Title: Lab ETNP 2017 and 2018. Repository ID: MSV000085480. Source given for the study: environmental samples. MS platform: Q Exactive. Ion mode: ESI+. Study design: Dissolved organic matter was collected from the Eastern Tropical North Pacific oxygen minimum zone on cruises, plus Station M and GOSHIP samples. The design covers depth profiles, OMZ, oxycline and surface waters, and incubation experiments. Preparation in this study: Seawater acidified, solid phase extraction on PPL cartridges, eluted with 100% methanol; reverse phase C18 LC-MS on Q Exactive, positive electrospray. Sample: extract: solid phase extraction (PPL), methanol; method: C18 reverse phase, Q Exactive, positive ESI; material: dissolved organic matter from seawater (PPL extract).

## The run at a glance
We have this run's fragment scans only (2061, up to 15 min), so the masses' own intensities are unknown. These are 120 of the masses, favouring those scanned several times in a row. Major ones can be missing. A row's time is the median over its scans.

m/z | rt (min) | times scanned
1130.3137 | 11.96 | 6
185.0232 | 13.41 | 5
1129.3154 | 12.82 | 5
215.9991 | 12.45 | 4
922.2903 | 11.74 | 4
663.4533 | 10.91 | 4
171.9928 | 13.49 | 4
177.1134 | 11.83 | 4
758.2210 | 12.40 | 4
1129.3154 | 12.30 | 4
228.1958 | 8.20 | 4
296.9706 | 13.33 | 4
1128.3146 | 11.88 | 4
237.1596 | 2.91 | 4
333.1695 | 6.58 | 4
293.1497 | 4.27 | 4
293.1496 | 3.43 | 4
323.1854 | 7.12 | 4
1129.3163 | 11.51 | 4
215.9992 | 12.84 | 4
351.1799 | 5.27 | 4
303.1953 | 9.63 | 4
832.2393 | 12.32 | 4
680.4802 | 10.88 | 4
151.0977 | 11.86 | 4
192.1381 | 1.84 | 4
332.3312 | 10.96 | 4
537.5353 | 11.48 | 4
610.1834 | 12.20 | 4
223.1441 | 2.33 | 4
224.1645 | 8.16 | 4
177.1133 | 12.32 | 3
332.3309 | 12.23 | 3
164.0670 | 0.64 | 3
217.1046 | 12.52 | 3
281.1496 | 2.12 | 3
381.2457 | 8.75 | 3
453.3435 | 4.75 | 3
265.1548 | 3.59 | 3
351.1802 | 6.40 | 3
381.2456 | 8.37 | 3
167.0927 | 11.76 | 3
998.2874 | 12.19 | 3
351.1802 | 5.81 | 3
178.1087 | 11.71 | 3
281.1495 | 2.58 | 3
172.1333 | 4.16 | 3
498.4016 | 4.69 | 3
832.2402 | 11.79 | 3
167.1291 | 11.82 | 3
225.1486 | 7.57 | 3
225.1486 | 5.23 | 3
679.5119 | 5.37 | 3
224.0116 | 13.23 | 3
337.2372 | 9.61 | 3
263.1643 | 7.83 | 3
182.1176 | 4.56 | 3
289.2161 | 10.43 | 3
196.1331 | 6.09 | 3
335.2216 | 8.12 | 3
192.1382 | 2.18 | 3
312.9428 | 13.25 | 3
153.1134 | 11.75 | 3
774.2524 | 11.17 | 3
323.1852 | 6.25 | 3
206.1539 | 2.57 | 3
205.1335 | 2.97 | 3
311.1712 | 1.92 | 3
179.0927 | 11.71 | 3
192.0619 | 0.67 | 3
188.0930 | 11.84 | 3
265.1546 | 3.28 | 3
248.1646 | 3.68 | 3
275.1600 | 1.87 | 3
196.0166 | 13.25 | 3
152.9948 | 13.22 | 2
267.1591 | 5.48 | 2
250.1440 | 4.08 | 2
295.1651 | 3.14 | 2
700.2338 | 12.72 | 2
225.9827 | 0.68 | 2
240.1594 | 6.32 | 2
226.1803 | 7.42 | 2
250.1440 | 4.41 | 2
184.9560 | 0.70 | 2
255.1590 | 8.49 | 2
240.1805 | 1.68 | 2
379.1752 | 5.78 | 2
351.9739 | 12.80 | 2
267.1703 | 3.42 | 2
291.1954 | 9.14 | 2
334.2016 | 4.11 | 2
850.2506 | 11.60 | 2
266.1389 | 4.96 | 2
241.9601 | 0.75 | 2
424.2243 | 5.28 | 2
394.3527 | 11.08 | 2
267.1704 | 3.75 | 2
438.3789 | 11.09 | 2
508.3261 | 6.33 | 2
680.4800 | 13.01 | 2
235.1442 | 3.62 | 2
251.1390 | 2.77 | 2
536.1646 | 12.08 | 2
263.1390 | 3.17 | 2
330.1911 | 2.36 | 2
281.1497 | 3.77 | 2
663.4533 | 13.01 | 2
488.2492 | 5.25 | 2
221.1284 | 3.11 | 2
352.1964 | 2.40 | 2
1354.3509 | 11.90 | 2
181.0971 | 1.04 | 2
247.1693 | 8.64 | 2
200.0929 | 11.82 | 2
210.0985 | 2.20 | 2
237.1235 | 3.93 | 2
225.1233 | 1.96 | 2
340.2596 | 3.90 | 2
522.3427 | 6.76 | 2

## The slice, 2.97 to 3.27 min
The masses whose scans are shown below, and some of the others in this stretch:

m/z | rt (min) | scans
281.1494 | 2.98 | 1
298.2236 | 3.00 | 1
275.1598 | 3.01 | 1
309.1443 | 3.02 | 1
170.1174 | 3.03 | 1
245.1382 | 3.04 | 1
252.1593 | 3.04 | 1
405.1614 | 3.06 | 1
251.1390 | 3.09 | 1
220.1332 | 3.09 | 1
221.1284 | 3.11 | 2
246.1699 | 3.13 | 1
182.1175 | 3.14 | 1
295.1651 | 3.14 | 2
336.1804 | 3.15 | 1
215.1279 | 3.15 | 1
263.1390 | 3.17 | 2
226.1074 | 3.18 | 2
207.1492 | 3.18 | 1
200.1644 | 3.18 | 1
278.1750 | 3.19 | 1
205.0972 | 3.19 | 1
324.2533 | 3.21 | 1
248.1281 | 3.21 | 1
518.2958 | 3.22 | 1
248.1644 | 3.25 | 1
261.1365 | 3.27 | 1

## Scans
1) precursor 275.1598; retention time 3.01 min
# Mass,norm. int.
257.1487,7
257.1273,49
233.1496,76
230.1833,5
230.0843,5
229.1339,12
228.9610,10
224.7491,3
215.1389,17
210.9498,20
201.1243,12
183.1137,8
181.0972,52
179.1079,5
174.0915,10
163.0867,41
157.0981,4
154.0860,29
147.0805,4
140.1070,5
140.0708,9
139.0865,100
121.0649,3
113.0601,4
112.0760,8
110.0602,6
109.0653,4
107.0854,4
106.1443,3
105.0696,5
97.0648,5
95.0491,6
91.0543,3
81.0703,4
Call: The ion is C12H23N2O5+. Confidence 0.95.
Peak formulas, by exact mass: 257.1487 C12H21N2O4+ loss of H2O | 233.1496 C10H21N2O4+ loss of C2H2O | 215.1389 C10H19N2O3+ loss of C2H4O2 | 201.1243 C9H17N2O3+ loss of C3H6O2 | 183.1137 C9H15N2O2+ loss of C3H8O3 | 181.0972 C9H13N2O2+ | 174.0915 C11H12NO+ | 163.0867 C9H11N2O+ | 157.0981 C7H13N2O2+ | 154.0860 C8H12NO2+ | 147.0805 C10H11O+ | 140.1070 C8H14NO+ | 140.0708 C7H10NO2+ | 139.0865 C7H11N2O+ | 113.0601 C6H9O2+ | 112.0760 C6H10NO+ | 110.0602 C6H8NO+ | 105.0696 C8H9+ | 97.0648 C6H9O+ | 95.0491 C6H7O+

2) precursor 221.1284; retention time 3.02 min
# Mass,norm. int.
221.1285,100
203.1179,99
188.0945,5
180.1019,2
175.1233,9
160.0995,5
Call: Likely formula C12H16N2O2 ([M+H]+, ion C12H17N2O2+). Confidence 0.80.
Peak formulas, by exact mass: 221.1285 precursor | 203.1179 C12H15N2O+ loss of H2O | 175.1233 C11H15N2+ loss of CH2O2

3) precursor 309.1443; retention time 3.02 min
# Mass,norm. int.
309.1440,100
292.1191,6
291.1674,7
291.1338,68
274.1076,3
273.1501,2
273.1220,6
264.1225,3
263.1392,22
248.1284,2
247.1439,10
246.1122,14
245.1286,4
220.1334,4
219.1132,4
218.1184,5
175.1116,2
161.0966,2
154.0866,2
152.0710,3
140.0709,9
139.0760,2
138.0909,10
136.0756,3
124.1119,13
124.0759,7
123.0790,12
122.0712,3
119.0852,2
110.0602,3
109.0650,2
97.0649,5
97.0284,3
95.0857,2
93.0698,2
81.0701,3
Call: The ion is C15H21N2O5+. Confidence 0.99.
Peak formulas, by exact mass: 309.1440 precursor | 291.1338 C15H19N2O4+ loss of H2O | 264.1225 C14H18NO4+ loss of CH3NO | 263.1392 C14H19N2O3+ loss of CH2O2 | 247.1439 C14H19N2O2+ loss of CH2O3 | 246.1122 C14H16NO3+ loss of CH5NO2 | 245.1286 C14H17N2O2+ loss of CH2O2 + H2O | 220.1334 C13H18NO2+ loss of C2H3NO3 | 219.1132 C12H15N2O2+ loss of C3H6O3 | 218.1184 C13H16NO2+ loss of C2H5NO3 | 152.0710 C8H10NO2+ | 140.0709 C7H10NO2+ | 138.0909 C8H12NO+ | 124.1119 C8H14N+ | 124.0759 C7H10NO+ | 110.0602 C6H8NO+ | 97.0649 C6H9O+ | 97.0284 C5H5O2+ | 81.0701 C6H9+

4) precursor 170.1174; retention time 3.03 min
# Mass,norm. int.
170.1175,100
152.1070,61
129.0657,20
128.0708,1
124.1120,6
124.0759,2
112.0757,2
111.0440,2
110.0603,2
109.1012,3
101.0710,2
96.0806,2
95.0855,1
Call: Likely formula C9H15NO2 ([M+H]+, ion C9H16NO2+). Confidence 0.83.
Peak formulas, by exact mass: 170.1175 precursor | 152.1070 C9H14NO+ loss of H2O | 124.1120 C8H14N+ loss of CH2O2 | 109.1012 C8H13+ loss of CH3NO2

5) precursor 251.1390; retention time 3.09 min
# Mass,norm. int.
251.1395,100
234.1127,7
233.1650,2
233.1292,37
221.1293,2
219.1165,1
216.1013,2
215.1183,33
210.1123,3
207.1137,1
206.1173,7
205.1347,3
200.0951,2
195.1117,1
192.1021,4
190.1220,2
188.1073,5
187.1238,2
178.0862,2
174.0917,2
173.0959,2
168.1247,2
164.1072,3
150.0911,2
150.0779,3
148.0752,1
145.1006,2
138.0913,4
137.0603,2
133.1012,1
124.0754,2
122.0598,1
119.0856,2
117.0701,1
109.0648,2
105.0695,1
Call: The ion is C13H19N2O3+. Confidence 0.99.
Peak formulas, by exact mass: 251.1395 precursor | 234.1127 C13H16NO3+ loss of NH3 | 233.1292 C13H17N2O2+ loss of H2O | 221.1293 C12H17N2O2+ loss of CH2O | 216.1013 C13H14NO2+ loss of H2O + NH3 | 215.1183 C13H15N2O+ loss of 2 H2O | 210.1123 C11H16NO3+ loss of C2H3N | 206.1173 C12H16NO2+ loss of CH3NO | 192.1021 C11H14NO2+ loss of C2H5NO | 190.1220 C12H16NO+ loss of CH3NO2 | 188.1073 C12H14NO+ loss of CH5NO2 | 187.1238 C12H15N2+ loss of CH2O2 + H2O | 178.0862 C10H12NO2+ loss of C3H7NO | 174.0917 C11H12NO+ loss of C2H7NO2 | 173.0959 C12H13O+ loss of CH6N2O2 | 164.1072 C10H14NO+ loss of C3H5NO2 | 150.0911 C9H12NO+ | 145.1006 C11H13+ | 138.0913 C8H12NO+ | 137.0603 C8H9O2+ | 124.0754 C7H10NO+ | 119.0856 C9H11+ | 109.0648 C7H9O+ | 105.0695 C8H9+

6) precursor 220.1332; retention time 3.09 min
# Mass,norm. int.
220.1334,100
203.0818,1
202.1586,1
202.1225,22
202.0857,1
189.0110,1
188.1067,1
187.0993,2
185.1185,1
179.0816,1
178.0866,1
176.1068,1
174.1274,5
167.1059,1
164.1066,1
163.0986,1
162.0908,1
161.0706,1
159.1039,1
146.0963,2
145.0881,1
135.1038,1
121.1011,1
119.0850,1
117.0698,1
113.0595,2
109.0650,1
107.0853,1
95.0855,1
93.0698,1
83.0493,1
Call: Likely formula C13H17NO2 ([M+H]+, ion C13H18NO2+). Confidence 0.88.
Peak formulas, by exact mass: 220.1334 precursor | 202.1225 C13H16NO+ loss of H2O | 176.1068 C11H14NO+ loss of C2H4O | 174.1274 C12H16N+ loss of CH2O2 | 162.0908 C10H12NO+ loss of C3H6O | 146.0963 C10H12N+ loss of C3H6O2 | 121.1011 C9H13+ loss of C4H5NO2 | 113.0595 C6H9O2+ | 109.0650 C7H9O+ | 95.0855 C7H11+ | 93.0698 C7H9+

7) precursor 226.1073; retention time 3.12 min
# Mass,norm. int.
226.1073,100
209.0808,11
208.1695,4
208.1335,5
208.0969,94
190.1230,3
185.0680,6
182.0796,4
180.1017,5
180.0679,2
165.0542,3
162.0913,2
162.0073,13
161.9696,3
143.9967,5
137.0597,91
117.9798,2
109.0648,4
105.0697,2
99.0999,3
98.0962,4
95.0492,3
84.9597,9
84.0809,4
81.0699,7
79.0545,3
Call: Likely formula C11H15NO4 ([M+H]+, ion C11H16NO4+). Confidence 0.87.
Peak formulas, by exact mass: 226.1073 precursor | 209.0808 C11H13O4+ loss of NH3 | 208.0969 C11H14NO3+ loss of H2O | 180.1017 C10H14NO2+ loss of CH2O2 | 137.0597 C8H9O2+ loss of C3H7NO2 | 109.0648 C7H9O+ | 98.0962 C6H12N+ | 84.0809 C5H10N+ | 81.0699 C6H9+

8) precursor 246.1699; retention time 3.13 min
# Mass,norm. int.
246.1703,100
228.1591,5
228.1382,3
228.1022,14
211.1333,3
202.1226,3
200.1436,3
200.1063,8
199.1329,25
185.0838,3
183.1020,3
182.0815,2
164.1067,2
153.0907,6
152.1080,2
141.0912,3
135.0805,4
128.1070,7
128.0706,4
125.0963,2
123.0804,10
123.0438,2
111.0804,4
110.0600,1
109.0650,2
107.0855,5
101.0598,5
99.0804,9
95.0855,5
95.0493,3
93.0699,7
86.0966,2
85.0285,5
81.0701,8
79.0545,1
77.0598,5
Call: The ion is C12H24NO4+. Confidence 0.98.
Peak formulas, by exact mass: 246.1703 precursor | 228.1591 C12H22NO3+ loss of H2O | 211.1333 C12H19O3+ loss of H2O + NH3 | 199.1329 C11H19O3+ loss of CH5NO | 183.1020 C10H15O3+ | 164.1067 C10H14NO+ | 153.0907 C9H13O2+ | 152.1080 C9H14NO+ | 141.0912 C8H13O2+ | 135.0805 C9H11O+ | 128.1070 C7H14NO+ | 128.0706 C6H10NO2+ | 125.0963 C8H13O+ | 123.0804 C8H11O+ | 123.0438 C7H7O2+ | 111.0804 C7H11O+ | 110.0600 C6H8NO+ | 109.0650 C7H9O+ | 107.0855 C8H11+ | 101.0598 C5H9O2+ | 99.0804 C6H11O+ | 95.0855 C7H11+ | 95.0493 C6H7O+ | 93.0699 C7H9+ | 86.0966 C5H12N+ | 85.0285 C4H5O2+ | 81.0701 C6H9+ | 79.0545 C6H7+ | 77.0598 C3H9O2+

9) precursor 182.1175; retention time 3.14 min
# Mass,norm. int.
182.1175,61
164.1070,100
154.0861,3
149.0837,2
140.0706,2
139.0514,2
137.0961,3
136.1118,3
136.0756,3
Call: The ion is C10H16NO2+. Confidence 1.00.
Peak formulas, by exact mass: 182.1175 precursor | 164.1070 C10H14NO+ loss of H2O

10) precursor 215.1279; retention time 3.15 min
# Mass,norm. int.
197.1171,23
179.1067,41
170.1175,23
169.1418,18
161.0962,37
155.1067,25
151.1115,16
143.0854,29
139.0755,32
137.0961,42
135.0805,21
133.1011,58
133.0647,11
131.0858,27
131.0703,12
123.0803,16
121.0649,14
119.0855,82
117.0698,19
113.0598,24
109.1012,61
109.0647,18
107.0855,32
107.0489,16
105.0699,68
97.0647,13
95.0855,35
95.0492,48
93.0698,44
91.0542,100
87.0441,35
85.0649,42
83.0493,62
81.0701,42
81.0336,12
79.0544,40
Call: Likely formula C11H18O4 ([M+H]+, ion C11H19O4+). Confidence 0.98.
Peak formulas, by exact mass: 197.1171 C11H17O3+ loss of H2O | 179.1067 C11H15O2+ loss of 2 H2O | 161.0962 C11H13O+ loss of 3 H2O | 155.1067 C9H15O2+ loss of C2H4O2 | 151.1115 C10H15O+ loss of CH2O2 + H2O | 143.0854 C11H11+ | 139.0755 C8H11O2+ loss of C3H8O2 | 137.0961 C9H13O+ loss of C2H6O3 | 135.0805 C9H11O+ | 133.1011 C10H13+ | 133.0647 C9H9O+ | 131.0858 C10H11+ | 131.0703 C6H11O3+ loss of C5H8O | 123.0803 C8H11O+ loss of C3H8O3 | 121.0649 C8H9O+ | 119.0855 C9H11+ | 117.0698 C9H9+ | 113.0598 C6H9O2+ | 109.1012 C8H13+ | 109.0647 C7H9O+ | 107.0855 C8H11+ | 107.0489 C7H7O+ | 105.0699 C8H9+ | 97.0647 C6H9O+ | 95.0855 C7H11+ | 95.0492 C6H7O+ | 93.0698 C7H9+ | 91.0542 C7H7+ | 87.0441 C4H7O2+ | 85.0649 C5H9O+ | 83.0493 C5H7O+ | 81.0701 C6H9+ | 81.0336 C5H5O+ | 79.0544 C6H7+

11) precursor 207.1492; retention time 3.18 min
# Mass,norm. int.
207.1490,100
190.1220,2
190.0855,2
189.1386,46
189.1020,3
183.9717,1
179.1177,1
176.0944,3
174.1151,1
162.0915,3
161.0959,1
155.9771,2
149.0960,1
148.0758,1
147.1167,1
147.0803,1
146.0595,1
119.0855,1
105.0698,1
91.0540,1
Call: Likely formula C12H18N2O ([M+H]+, ion C12H19N2O+). Confidence 0.83.
Peak formulas, by exact mass: 207.1490 precursor | 189.1386 C12H17N2+ loss of H2O | 162.0915 C10H12NO+ loss of C2H7N

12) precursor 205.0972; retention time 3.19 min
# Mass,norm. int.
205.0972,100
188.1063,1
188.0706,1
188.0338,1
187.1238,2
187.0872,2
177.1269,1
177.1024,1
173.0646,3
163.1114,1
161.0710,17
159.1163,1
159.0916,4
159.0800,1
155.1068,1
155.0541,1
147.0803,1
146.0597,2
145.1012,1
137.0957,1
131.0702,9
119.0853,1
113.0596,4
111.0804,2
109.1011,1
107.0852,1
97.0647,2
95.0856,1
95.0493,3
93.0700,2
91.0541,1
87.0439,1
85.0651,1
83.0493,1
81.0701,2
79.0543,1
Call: The ion is C11H13N2O2+. Confidence 1.00.
Peak formulas, by exact mass: 205.0972 precursor | 188.0706 C11H10NO2+ loss of NH3 | 187.0872 C11H11N2O+ loss of H2O | 177.1024 C10H13N2O+ loss of CO | 161.0710 C9H9N2O+ loss of C2H4O | 159.0916 C10H11N2+ loss of CH2O2 | 147.0803 C10H11O+ loss of CH2N2O | 146.0597 C9H8NO+ loss of C2H5NO | 137.0957 C9H13O+ loss of C2N2O | 119.0853 C9H11+ loss of C2H2N2O2 | 113.0596 C6H9O2+ loss of C5H4N2 | 111.0804 C7H11O+ loss of C4H2N2O | 109.1011 C8H13+ loss of C3N2O2 | 107.0852 C8H11+ loss of C3H2N2O2 | 97.0647 C6H9O+ | 95.0856 C7H11+ | 95.0493 C6H7O+ | 93.0700 C7H9+ | 91.0541 C7H7+ | 87.0439 C4H7O2+ | 85.0651 C5H9O+ | 83.0493 C5H7O+ | 81.0701 C6H9+

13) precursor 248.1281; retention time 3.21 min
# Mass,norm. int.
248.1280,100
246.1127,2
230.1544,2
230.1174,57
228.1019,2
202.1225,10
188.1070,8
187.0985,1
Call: Likely formula C14H17NO3 ([M+H]+, ion C14H18NO3+). Confidence 0.85.
Peak formulas, by exact mass: 248.1280 precursor | 230.1174 C14H16NO2+ loss of H2O | 202.1225 C13H16NO+ loss of CH2O2 | 188.1070 C12H14NO+ loss of C2H4O2

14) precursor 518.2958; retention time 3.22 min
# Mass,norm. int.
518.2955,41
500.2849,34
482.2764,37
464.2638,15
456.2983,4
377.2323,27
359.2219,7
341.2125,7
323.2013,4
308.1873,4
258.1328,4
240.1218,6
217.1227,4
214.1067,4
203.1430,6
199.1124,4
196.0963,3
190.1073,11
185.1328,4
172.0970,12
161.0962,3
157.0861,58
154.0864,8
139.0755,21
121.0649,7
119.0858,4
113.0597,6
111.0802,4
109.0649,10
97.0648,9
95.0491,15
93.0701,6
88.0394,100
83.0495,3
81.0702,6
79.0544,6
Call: The ion is C25H44NO10+. Confidence 0.97.
Peak formulas, by exact mass: 518.2955 precursor | 500.2849 C25H42NO9+ loss of H2O | 482.2764 C25H40NO8+ loss of 2 H2O | 464.2638 C25H38NO7+ loss of 3 H2O | 377.2323 C22H33O5+ | 359.2219 C22H31O4+ | 214.1067 C10H16NO4+ | 203.1430 C14H19O+ | 199.1124 C14H15O+ | 190.1073 C8H16NO4+ | 172.0970 C8H14NO3+ | 157.0861 C8H13O3+ | 154.0864 C8H12NO2+ | 139.0755 C8H11O2+ | 121.0649 C8H9O+ | 119.0858 C9H11+ | 113.0597 C6H9O2+ | 111.0802 C7H11O+ | 109.0649 C7H9O+ | 97.0648 C6H9O+ | 95.0491 C6H7O+ | 93.0701 C7H9+ | 88.0394 C3H6NO2+ | 81.0702 C6H9+ | 79.0544 C6H7+

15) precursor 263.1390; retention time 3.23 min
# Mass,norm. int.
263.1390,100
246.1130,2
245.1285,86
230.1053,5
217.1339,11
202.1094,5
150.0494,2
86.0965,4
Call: Likely formula C14H18N2O3 ([M+H]+, ion C14H19N2O3+). Confidence 0.72.
Peak formulas, by exact mass: 263.1390 precursor | 245.1285 C14H17N2O2+ loss of H2O | 217.1339 C13H17N2O+ loss of CH2O2 | 86.0965 C5H12N+

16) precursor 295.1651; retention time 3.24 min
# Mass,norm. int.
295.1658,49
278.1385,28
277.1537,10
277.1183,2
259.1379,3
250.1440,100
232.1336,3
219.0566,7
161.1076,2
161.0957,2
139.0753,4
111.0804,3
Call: The ion is C15H23N2O4+. Confidence 0.99.
Peak formulas, by exact mass: 295.1658 precursor | 278.1385 C15H20NO4+ loss of NH3 | 250.1440 C14H20NO3+ loss of CH3NO

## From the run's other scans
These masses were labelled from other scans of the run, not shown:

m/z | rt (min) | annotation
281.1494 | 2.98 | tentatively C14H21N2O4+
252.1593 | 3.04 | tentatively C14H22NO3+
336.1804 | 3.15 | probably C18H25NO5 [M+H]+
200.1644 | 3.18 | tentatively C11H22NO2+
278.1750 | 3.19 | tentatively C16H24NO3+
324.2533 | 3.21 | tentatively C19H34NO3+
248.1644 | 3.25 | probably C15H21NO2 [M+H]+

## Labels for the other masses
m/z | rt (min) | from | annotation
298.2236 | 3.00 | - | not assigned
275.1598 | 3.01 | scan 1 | C12H23N2O5+
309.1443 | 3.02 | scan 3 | C15H21N2O5+
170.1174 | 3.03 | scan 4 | probably C9H15NO2 [M+H]+
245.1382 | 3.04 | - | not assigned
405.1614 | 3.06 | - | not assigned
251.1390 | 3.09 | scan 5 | C13H19N2O3+
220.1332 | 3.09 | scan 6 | probably C13H17NO2 [M+H]+
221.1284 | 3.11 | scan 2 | probably C12H16N2O2 [M+H]+
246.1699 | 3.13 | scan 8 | C12H24NO4+
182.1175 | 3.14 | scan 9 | C10H16NO2+
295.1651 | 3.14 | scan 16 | C15H23N2O4+
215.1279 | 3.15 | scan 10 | probably C11H18O4 [M+H]+
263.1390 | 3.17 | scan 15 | probably C14H18N2O3 [M+H]+
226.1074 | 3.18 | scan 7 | probably C11H15NO4 [M+H]+
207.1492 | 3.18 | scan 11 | probably C12H18N2O [M+H]+
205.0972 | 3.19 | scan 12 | C11H13N2O2+
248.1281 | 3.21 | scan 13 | probably C14H17NO3 [M+H]+
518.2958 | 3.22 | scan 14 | C25H44NO10+
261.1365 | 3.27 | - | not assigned